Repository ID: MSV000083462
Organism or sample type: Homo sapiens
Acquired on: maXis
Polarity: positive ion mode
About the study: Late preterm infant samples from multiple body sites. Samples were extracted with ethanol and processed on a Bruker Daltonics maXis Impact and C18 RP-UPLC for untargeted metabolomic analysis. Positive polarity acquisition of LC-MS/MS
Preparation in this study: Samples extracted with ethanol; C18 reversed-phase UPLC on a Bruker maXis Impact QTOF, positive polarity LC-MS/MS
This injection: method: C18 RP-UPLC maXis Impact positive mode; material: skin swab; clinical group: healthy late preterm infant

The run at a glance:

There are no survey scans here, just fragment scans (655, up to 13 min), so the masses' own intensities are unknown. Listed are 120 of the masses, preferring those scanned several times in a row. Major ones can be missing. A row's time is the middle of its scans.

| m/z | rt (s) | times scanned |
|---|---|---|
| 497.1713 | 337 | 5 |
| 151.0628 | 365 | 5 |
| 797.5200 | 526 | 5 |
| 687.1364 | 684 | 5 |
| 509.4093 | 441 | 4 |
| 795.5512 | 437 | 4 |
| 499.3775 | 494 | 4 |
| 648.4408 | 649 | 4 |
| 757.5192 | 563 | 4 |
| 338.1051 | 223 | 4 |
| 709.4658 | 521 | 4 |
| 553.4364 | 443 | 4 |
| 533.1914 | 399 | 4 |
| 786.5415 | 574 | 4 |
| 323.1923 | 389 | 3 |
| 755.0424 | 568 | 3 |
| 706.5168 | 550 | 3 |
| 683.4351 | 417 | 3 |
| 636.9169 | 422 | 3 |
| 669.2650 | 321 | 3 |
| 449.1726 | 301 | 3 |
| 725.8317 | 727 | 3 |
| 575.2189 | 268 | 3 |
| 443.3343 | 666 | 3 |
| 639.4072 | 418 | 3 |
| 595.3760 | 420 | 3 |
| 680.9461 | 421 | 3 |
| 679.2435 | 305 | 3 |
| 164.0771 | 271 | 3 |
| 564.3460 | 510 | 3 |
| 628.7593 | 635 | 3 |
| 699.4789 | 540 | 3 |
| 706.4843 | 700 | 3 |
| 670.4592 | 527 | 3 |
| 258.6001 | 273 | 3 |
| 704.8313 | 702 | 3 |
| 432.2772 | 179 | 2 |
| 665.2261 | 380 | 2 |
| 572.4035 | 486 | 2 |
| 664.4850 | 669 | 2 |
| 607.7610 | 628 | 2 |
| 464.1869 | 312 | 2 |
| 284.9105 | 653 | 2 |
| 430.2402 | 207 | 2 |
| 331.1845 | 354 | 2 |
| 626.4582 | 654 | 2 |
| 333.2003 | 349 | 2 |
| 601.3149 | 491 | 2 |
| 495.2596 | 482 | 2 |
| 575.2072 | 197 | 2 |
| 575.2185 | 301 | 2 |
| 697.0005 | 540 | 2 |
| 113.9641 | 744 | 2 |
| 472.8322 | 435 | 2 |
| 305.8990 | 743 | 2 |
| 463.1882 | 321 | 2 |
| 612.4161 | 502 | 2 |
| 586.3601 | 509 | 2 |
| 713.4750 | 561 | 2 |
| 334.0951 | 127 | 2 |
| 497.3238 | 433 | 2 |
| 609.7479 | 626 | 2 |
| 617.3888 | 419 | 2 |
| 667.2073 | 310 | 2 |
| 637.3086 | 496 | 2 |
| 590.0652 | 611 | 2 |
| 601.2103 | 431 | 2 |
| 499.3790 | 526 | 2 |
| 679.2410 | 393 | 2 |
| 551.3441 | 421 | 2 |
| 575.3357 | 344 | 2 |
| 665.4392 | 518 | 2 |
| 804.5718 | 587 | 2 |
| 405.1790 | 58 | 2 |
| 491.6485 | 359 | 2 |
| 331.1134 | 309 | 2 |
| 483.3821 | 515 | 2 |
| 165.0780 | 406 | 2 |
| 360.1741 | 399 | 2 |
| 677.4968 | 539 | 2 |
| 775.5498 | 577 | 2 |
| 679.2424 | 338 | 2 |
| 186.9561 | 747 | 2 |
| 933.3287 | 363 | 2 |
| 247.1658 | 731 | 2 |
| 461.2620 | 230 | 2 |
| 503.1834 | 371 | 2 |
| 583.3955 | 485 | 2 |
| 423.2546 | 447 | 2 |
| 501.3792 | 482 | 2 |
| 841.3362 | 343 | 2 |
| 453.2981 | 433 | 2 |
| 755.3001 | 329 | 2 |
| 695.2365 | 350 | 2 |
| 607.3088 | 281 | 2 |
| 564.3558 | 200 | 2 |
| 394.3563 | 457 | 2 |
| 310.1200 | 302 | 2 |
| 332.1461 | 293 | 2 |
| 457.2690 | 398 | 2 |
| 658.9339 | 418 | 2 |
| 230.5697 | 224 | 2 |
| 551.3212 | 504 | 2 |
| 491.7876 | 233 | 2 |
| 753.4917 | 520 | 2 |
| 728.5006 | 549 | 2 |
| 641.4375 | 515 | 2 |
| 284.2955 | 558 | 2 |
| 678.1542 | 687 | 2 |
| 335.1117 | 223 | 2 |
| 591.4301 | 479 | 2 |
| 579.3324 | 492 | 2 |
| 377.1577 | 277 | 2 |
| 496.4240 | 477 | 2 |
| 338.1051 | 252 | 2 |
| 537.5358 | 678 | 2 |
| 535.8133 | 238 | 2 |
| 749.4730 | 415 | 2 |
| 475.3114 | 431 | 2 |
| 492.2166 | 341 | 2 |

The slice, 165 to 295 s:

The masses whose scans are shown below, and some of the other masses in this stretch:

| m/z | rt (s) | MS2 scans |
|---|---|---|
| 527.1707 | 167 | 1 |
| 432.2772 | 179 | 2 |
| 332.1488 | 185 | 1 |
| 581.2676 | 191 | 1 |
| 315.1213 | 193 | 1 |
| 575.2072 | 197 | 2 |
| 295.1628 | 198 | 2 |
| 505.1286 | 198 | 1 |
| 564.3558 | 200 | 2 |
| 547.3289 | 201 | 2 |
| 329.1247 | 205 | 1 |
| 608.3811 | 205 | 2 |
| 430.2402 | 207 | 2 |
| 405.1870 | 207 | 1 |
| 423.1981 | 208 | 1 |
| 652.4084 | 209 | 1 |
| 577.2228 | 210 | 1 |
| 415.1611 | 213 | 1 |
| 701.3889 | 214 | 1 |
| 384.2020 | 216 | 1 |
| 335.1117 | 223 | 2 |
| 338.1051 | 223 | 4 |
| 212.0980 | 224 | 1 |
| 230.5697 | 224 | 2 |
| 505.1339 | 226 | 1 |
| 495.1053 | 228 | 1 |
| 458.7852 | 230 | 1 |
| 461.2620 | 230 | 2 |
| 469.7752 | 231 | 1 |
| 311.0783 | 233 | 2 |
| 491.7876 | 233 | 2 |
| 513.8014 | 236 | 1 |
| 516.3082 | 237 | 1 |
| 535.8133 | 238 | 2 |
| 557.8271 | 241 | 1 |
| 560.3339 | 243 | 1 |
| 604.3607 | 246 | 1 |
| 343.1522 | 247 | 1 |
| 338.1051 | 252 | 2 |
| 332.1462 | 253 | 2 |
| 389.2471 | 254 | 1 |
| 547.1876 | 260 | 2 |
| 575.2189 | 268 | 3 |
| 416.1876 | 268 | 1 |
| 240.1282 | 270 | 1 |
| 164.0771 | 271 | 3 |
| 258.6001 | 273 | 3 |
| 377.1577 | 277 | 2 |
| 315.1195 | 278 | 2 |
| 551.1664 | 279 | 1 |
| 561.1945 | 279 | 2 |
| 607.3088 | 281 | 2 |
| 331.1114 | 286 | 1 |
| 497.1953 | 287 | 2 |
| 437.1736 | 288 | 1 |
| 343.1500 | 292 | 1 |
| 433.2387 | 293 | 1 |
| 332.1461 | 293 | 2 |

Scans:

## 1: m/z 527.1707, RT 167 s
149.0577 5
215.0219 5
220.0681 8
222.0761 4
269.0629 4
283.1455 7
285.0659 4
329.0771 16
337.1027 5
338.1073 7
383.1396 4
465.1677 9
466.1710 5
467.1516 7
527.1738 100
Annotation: The ion is C22H32NaO13+. A better scan would help confirm this.

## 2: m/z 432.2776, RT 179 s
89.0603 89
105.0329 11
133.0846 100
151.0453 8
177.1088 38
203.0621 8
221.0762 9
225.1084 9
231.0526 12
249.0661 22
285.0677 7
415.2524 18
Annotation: Likely Nonaethylene glycol, OCCOCCOCCOCCOCCOCCOCCOCCOCCO (C18H38O10, [M+NH4]+). Confidence 0.84.
Chance of each structure for C18H38O10 [M+NH4]+: Nonaethylene glycol, OCCOCCOCCOCCOCCOCCOCCOCCOCCO (0.84); other (0.16)
Fragment ions: 89.0603 C4H9O2+ (*CCOCCO); 105.0329 C7H5O+; 133.0846 C6H13O3+ (*CCOCCOCCO); 415.2524 C18H39O10+ (loss of NH3)

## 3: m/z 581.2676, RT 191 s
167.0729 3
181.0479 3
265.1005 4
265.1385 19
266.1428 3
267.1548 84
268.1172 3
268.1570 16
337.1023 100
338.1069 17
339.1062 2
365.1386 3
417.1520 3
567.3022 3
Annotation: Tentative composition C31H42NaO9+. A better scan would help confirm this. Confidence 0.73.
Fragment ions: 265.1385 C13H22NaO4+; 267.1548 C13H24NaO4+; 337.1023 C18H18NaO5+

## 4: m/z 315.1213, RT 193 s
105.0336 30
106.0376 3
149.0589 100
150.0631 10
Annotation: [M+H]+ of C18H18O5; best candidate, uncertain: Diethylene glycol dibenzoate, O=C(OCCOCCOC(=O)c1ccccc1)c1ccccc1. A better scan would help confirm this. Confidence 0.65.
Chance of each structure for C18H18O5 [M+H]+: Diethylene glycol dibenzoate, O=C(OCCOCCOC(=O)c1ccccc1)c1ccccc1 (0.65); other (0.35)
Fragment ions: 105.0336 C7H5O+; 149.0589 C9H9O2+

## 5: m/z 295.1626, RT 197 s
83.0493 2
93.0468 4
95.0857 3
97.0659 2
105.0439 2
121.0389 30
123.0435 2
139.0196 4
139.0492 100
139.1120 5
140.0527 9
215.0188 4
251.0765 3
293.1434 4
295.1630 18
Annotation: Likely formula C15H22N2O4 ([M+H]+, ion C15H23N2O4+). A better scan would help confirm this. Confidence 0.72.
Fragment ions: 121.0389 C6H5N2O+; 139.0492 C6H7N2O2+; 139.1120 C9H15O+; 295.1630 C15H23N2O4+ precursor

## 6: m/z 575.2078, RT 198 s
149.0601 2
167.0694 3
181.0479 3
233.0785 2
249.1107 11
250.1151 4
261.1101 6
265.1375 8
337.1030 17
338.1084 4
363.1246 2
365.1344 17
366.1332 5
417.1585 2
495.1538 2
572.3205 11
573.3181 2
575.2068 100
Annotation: [M+Na]+ of C27H36O12; probably Lyoniside, COc1cc(C2c3c(cc(OC)c(O)c3OC)CC(CO)C2COC2OCC(O)C(O)C2O)cc(OC)c1O or a near isomer. A better scan would help confirm this. Confidence 0.74.
Chance of each structure for C27H36O12 [M+Na]+: Lyoniside, COc1cc(C2c3c(cc(OC)c(O)c3OC)CC(CO)C2COC2OCC(O)C(O)C2O)cc(OC)c1O (0.23); COc1cc(C2c3c(cc(OC)c(OC4OCC(O)C(O)C4O)c3OC)CC(CO)C2CO)cc(OC)c1O (0.04); other (0.73)
Fragment ions: 149.0601 C9H9O2+; 233.0785 C11H14NaO4+; 337.1030 C18H18NaO5+; 365.1344 C20H22NaO5+; 417.1585 C22H25O8+; 575.2068 C27H36NaO12+ precursor

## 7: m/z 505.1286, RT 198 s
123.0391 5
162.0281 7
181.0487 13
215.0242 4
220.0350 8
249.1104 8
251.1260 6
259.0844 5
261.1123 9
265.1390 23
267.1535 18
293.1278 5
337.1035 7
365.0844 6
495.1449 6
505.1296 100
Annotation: The ion is C22H26NaO12+. Confidence 0.97. Likely class: Tannins. A better scan would help confirm this.
Fragment ions: 259.0844 C11H15O7+; 337.1035 C18H18NaO5+; 505.1296 C22H26NaO12+ precursor

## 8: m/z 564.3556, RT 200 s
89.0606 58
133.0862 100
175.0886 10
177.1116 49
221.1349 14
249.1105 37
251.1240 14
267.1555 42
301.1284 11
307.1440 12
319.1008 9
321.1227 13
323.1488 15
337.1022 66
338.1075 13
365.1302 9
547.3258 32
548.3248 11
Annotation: Likely dodecaethylene glycol, OCCOCCOCCOCCOCCOCCOCCOCCOCCOCCOCCOCCO (C24H50O13, [M+NH4]+). Confidence 0.83.
Chance of each structure for C24H50O13 [M+NH4]+: dodecaethylene glycol, OCCOCCOCCOCCOCCOCCOCCOCCOCCOCCOCCOCCO (0.83); other (0.17)
Fragment ions: 89.0606 C4H9O2+ (*CCOCCO); 133.0862 C6H13O3+ (*CCOCCOCCO); 177.1116 C8H17O4+ (*CCOCCOCCOCCO); 221.1349 C17H17+; 249.1105 C14H17O4+; 301.1284 C14H21O7+; 337.1022 C9H21O13+; 365.1302 C11H25O13+; 548.3248 C23H50NO13+ (loss of CH4)

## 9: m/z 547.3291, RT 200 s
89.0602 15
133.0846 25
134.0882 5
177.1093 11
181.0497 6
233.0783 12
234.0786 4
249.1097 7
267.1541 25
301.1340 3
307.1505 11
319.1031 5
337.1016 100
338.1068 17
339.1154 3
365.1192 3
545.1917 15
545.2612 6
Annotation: Appears at about the same time as scan 8, and together they fit one molecule, C24H50O13, as [M+NH4]+ there and [M+H]+ here. Likely dodecaethylene glycol, OCCOCCOCCOCCOCCOCCOCCOCCOCCOCCOCCOCCO (C24H50O13, [M+H]+). A better scan would help confirm this. Confidence 0.71.
Chance of each structure for C24H50O13 [M+H]+: dodecaethylene glycol, OCCOCCOCCOCCOCCOCCOCCOCCOCCOCCOCCOCCO (0.71); other (0.29)
Fragment ions: 89.0602 C4H9O2+ (*CCOCCO); 133.0846 C6H13O3+ (*CCOCCOCCO); 181.0497 C9H9O4+; 249.1097 C14H17O4+; 337.1016 C9H21O13+

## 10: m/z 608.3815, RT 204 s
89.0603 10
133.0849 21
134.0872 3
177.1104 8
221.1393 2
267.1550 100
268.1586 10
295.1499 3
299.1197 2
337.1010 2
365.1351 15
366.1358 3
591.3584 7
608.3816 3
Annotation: Tentative composition C26H58NO14+. Some main peaks are unassigned, so the spectrum may be mixed.

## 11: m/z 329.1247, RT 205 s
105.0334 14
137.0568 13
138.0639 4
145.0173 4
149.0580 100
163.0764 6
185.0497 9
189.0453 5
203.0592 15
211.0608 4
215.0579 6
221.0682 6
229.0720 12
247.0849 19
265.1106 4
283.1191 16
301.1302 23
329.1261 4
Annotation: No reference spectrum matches. Ranked ion formulas (unconfirmed): C16H17N4O4+ 0.50. The first would be C16H16N4O4 as [M+H]+. Assuming C16H17N4O4+: assigned ions: 301.1302 C15H17N4O3+, 283.1191 C15H15N4O2+, 265.1106 C15H13N4O+, 229.0720 C11H9N4O2+, 221.0682 C9H9N4O3+, 215.0579 C10H7N4O2+, 163.0764 C10H11O2+, 137.0568 C3H9N2O4+, 105.0334 C7H5O+. Neutral losses: CO to 301.1302, CH2O2 to 283.1191.

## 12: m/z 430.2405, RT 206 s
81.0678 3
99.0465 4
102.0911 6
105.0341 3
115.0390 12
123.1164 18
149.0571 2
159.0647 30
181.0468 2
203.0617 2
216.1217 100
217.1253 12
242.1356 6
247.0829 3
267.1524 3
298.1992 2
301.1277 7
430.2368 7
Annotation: Likely COC(=O)CCC(=O)OCCN1C(C)(C)CC(OC(=O)CCC(=O)OC)CC1(C)C (C21H35NO8, [M+H]+). Confidence 0.77. Likely class: Carboxylic acids and derivatives.
Chance of each structure for C21H35NO8 [M+H]+: COC(=O)CCC(=O)OCCN1C(C)(C)CC(OC(=O)CCC(=O)OC)CC1(C)C (0.77); other (0.23)
Fragment ions: 102.0911 C5H12NO+; 115.0390 C5H7O3+ (*C(=O)CCC(=O)OC); 123.1164 C9H15+; 159.0647 C7H11O4+ (*CCOC(=O)CCC(=O)OC); 216.1217 C10H18NO4+; 301.1277 C14H21O7+

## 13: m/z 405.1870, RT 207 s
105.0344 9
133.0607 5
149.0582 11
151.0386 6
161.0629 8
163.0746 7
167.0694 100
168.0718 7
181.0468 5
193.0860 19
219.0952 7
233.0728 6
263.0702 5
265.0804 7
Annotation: Likely formula C22H28O7 ([M+H]+, ion C22H29O7+). Confidence 0.72.
Fragment ions: 105.0344 C7H5O+; 149.0582 C9H9O2+; 151.0386 C8H7O3+; 163.0746 C10H11O2+; 167.0694 C9H11O3+; 193.0860 C11H13O3+

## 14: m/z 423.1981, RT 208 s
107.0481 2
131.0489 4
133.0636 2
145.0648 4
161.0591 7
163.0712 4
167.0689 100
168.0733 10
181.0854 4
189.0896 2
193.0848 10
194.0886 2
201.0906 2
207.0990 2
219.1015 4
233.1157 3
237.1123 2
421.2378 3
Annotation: [M+H]+ of C22H30O8; best candidate, uncertain: 5,5'-Dimethoxysecoisolariciresinol, COc1cc(CC(CO)C(CO)Cc2cc(OC)c(O)c(OC)c2)cc(OC)c1O. Confidence 0.57.
Chance of each structure for C22H30O8 [M+H]+: 5,5'-Dimethoxysecoisolariciresinol, COc1cc(CC(CO)C(CO)Cc2cc(OC)c(O)c(OC)c2)cc(OC)c1O (0.57); COc1cc(CC(O)C(O)CC(O)CCc2cc(OC)c(O)c(OC)c2)ccc1O (0.04); other (0.39)
Fragment ions: 145.0648 C10H9O+; 161.0591 C10H9O2+; 167.0689 C9H11O3+; 181.0854 C10H13O3+; 193.0848 C11H13O3+

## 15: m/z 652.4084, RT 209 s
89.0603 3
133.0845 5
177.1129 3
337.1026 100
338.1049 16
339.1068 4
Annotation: Tentative composition C28H62NO15+. A better scan would help confirm this.

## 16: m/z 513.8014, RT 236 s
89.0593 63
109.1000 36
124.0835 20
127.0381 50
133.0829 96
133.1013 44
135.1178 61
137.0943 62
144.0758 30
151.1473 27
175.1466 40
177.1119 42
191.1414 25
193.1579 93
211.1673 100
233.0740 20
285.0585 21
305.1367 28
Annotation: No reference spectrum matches. No formula scored well. Fragments with one fitting formula: 135.1178 C10H15+, 89.0593 C4H9O2+. Commonly read as 89.0593 (polyethylene glycol unit), though other structures fit.

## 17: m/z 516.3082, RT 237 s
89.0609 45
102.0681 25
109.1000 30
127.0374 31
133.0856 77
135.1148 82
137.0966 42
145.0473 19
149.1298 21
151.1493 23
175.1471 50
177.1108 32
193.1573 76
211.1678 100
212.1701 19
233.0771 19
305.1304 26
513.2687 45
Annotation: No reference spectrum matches. No formula scored well. Fragments with one fitting formula: 151.1493 C11H19+, 89.0609 C4H9O2+. Commonly read as 89.0609 (polyethylene glycol unit), though other structures fit.

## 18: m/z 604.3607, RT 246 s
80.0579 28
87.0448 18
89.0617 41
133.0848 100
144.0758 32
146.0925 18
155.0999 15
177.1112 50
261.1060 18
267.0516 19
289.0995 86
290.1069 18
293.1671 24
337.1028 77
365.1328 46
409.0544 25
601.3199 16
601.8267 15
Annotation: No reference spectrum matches. No formula scored well. Fragments with one fitting formula: 89.0617 C4H9O2+, 87.0448 C4H7O2+. Commonly read as 89.0617 (polyethylene glycol unit), though other structures fit.

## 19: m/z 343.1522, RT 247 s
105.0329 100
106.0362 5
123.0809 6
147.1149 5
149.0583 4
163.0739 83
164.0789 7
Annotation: [M+H]+ of C20H22O5; best candidate, uncertain: Di(propylene glycol) dibenzoate, CC(COCC(C)OC(=O)c1ccccc1)OC(=O)c1ccccc1. Confidence 0.60. Likely class: Benzene and substituted derivatives.
Chance of each structure for C20H22O5 [M+H]+: Di(propylene glycol) dibenzoate, CC(COCC(C)OC(=O)c1ccccc1)OC(=O)c1ccccc1 (0.60); 2-(2-benzoyloxypropoxy)propyl benzoate, CC(COC(=O)c1ccccc1)OCC(C)OC(=O)c1ccccc1 (0.11); 3-(3-benzoyloxypropoxy)propyl benzoate, O=C(OCCCOCCCOC(=O)c1ccccc1)c1ccccc1 (0.10); 2-(1-benzoyloxypropan-2-yloxy)propyl benzoate, CC(COC(=O)c1ccccc1)OC(C)COC(=O)c1ccccc1 (0.09); other (0.10)
Fragment ions: 105.0329 C7H5O+; 123.0809 C8H11O+; 149.0583 C9H9O2+; 163.0739 C10H11O2+

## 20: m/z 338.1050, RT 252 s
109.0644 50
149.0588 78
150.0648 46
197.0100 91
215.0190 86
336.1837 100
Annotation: Tentative composition C18H18NaO5+. What was isolated is the M+1 isotope of that ion.

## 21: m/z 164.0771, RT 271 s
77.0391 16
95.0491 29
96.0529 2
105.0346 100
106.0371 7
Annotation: The ion is C10H11O2+. What was isolated is the M+1 isotope of that ion. Confidence 0.95.

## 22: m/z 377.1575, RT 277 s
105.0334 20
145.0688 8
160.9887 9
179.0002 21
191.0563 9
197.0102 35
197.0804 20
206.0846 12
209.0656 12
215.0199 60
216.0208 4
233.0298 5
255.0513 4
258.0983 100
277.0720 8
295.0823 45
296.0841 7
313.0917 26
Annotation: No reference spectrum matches. Ranked ion formulas (unconfirmed): C16H29N2O4S2+ 0.09.

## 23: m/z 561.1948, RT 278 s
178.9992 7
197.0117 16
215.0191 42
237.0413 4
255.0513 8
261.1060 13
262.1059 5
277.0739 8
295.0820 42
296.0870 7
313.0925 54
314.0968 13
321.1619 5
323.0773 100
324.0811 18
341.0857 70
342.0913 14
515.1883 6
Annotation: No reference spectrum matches. Ranked ion formulas (unconfirmed): C23H33N2O14+ 0.29.

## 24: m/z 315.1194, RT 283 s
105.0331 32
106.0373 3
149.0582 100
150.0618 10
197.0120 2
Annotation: Likely Diethylene glycol dibenzoate, O=C(OCCOCCOC(=O)c1ccccc1)c1ccccc1 (C18H18O5, [M+H]+). A better scan would help confirm this. Confidence 0.82.
Chance of each structure for C18H18O5 [M+H]+: Diethylene glycol dibenzoate, O=C(OCCOCCOC(=O)c1ccccc1)c1ccccc1 (0.82); other (0.18)
Fragment ions: 105.0331 C7H5O+ benzoyl; 149.0582 C9H9O2+ (*CCOC(=O)c1ccccc1)

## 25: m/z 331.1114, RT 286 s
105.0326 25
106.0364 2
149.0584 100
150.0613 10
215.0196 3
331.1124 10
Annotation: Likely formula C16H20O6 ([M+Na]+, ion C16H20NaO6+). Confidence 0.84.
Chance of each structure for C16H20O6 [M+Na]+: 2-[2-(2-prop-2-enoyloxyethoxy)ethoxy]ethyl benzoate, C=CC(=O)OCCOCCOCCOC(=O)c1ccccc1 (0.09); CCOC(=O)CC1(C2(c3ccccc3)OCCO2)OCCO1 (0.08); other (0.83)

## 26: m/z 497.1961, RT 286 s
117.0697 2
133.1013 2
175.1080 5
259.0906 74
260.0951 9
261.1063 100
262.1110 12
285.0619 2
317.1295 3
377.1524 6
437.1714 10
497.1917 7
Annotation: The ion is C22H34NaO11+. A better scan would help confirm this. Some main peaks are unassigned, so the spectrum may be mixed.

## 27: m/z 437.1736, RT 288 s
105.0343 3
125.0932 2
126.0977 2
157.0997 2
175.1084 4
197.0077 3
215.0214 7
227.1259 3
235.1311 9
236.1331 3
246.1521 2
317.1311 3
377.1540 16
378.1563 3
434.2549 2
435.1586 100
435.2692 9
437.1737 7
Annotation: Likely formula C20H30O9 ([M+Na]+, ion C20H30NaO9+).

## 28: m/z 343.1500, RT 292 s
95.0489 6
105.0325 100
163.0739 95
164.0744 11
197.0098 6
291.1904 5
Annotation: [M+H]+ of C20H22O5; best candidate, uncertain: Di(propylene glycol) dibenzoate, CC(COCC(C)OC(=O)c1ccccc1)OC(=O)c1ccccc1. Confidence 0.60.
Chance of each structure for C20H22O5 [M+H]+: Di(propylene glycol) dibenzoate, CC(COCC(C)OC(=O)c1ccccc1)OC(=O)c1ccccc1 (0.60); 2-(2-benzoyloxypropoxy)propyl benzoate, CC(COC(=O)c1ccccc1)OCC(C)OC(=O)c1ccccc1 (0.11); 3-(3-benzoyloxypropoxy)propyl benzoate, O=C(OCCCOCCCOC(=O)c1ccccc1)c1ccccc1 (0.10); 2-(1-benzoyloxypropan-2-yloxy)propyl benzoate, CC(COC(=O)c1ccccc1)OC(C)COC(=O)c1ccccc1 (0.09); other (0.10)
Fragment ions: 95.0489 C6H7O+; 105.0325 C7H5O+; 163.0739 C10H11O2+

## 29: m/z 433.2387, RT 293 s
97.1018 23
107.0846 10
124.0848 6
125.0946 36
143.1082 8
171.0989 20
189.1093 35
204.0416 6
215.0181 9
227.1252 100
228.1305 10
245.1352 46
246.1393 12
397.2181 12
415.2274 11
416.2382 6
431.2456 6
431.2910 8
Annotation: Tentative composition C21H37O9+. A better scan would help confirm this. Some main peaks are unassigned, so the spectrum may be mixed.

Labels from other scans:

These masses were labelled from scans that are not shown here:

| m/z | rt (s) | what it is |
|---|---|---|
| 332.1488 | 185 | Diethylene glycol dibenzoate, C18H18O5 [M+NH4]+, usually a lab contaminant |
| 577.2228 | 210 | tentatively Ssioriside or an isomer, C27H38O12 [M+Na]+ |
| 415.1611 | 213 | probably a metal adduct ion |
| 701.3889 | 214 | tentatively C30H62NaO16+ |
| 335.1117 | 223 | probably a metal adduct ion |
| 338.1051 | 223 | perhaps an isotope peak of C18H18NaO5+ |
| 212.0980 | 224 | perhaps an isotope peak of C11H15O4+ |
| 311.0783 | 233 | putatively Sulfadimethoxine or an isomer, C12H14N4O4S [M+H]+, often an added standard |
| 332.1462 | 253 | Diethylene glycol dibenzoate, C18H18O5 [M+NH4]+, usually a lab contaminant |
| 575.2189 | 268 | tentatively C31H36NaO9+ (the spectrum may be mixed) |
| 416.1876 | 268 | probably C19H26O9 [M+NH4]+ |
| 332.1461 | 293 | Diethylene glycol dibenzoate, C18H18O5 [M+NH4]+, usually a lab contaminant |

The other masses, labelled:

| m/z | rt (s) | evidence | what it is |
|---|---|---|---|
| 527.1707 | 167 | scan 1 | probably C22H32NaO13+ |
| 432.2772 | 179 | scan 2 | likely Nonaethylene glycol, C18H38O10 [M+NH4]+, usually a lab contaminant |
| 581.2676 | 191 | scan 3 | tentatively C31H42NaO9+ |
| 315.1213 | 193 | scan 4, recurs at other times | tentatively Diethylene glycol dibenzoate, C18H18O5 [M+H]+, usually a lab contaminant (perhaps background, or a peak's tail) |
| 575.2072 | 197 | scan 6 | likely Lyoniside or an isomer, C27H36O12 [M+Na]+ |
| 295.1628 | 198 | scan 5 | probably C15H22N2O4 [M+H]+ |
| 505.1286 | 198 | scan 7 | probably C22H26NaO12+ |
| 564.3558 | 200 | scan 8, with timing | probably [M+NH4]+ of the molecule that gives 547.3289 (likely dodecaethylene glycol), usually a lab contaminant |
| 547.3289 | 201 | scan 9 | likely dodecaethylene glycol, C24H50O13 [M+H]+, usually a lab contaminant |
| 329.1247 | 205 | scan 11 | no label |
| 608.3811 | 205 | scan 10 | tentatively C26H58NO14+ (the spectrum may be mixed) |
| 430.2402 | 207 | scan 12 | likely COC(=O)CCC(=O)OCCN1C(C)(C)CC(OC(=O)CCC(=O)OC)CC1(C)C, C21H35NO8 [M+H]+, usually a lab contaminant |
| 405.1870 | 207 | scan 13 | probably C22H28O7 [M+H]+ |
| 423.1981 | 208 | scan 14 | tentatively 5,5'-Dimethoxysecoisolariciresinol, C22H30O8 [M+H]+ |
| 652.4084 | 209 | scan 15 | tentatively C28H62NO15+ |
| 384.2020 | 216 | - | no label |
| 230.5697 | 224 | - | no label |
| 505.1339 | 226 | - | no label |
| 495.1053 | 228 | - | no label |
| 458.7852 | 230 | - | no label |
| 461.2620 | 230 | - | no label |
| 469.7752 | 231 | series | probably a PEG-type polymer or detergent, in a series 44.026 Da apart in neutral mass |
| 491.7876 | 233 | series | probably a PEG-type polymer or detergent, in a series 44.026 Da apart in neutral mass |
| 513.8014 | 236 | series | probably a PEG-type polymer or detergent, in a series 44.026 Da apart in neutral mass |
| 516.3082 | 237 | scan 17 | no label |
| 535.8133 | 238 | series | probably a PEG-type polymer or detergent, in a series 44.026 Da apart in neutral mass |
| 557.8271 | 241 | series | probably a PEG-type polymer or detergent, in a series 44.026 Da apart in neutral mass |
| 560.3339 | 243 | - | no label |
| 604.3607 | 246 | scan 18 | no label |
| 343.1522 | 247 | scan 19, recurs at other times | tentatively Di(propylene glycol) dibenzoate, C20H22O5 [M+H]+, usually a lab contaminant (perhaps background, or a peak's tail) |
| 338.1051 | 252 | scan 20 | perhaps an isotope peak of C18H18NaO5+ |
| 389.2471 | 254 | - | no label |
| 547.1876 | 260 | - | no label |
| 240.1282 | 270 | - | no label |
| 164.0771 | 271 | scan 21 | perhaps an isotope peak of C10H11O2+ |
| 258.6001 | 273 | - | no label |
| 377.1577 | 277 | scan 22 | no label |
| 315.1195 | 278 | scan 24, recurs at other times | likely Diethylene glycol dibenzoate, C18H18O5 [M+H]+, usually a lab contaminant (perhaps background, or a peak's tail) |
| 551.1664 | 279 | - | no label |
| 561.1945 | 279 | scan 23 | no label |
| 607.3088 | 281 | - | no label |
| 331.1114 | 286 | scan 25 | probably C16H20O6 [M+Na]+ |
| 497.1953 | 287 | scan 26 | probably C22H34NaO11+ (the spectrum may be mixed) |
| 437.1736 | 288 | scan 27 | probably C20H30O9 [M+Na]+ |
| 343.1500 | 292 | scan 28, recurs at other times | tentatively Di(propylene glycol) dibenzoate, C20H22O5 [M+H]+, usually a lab contaminant (perhaps background, or a peak's tail) |
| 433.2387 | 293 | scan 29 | tentatively C21H37O9+ (the spectrum may be mixed) |

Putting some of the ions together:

- At 201 s, 2 masses probably come from one molecule, likely dodecaethylene glycol (C24H50O13), usually a lab contaminant: 547.3289 [M+H]+ and 564.3558 [M+NH4]+.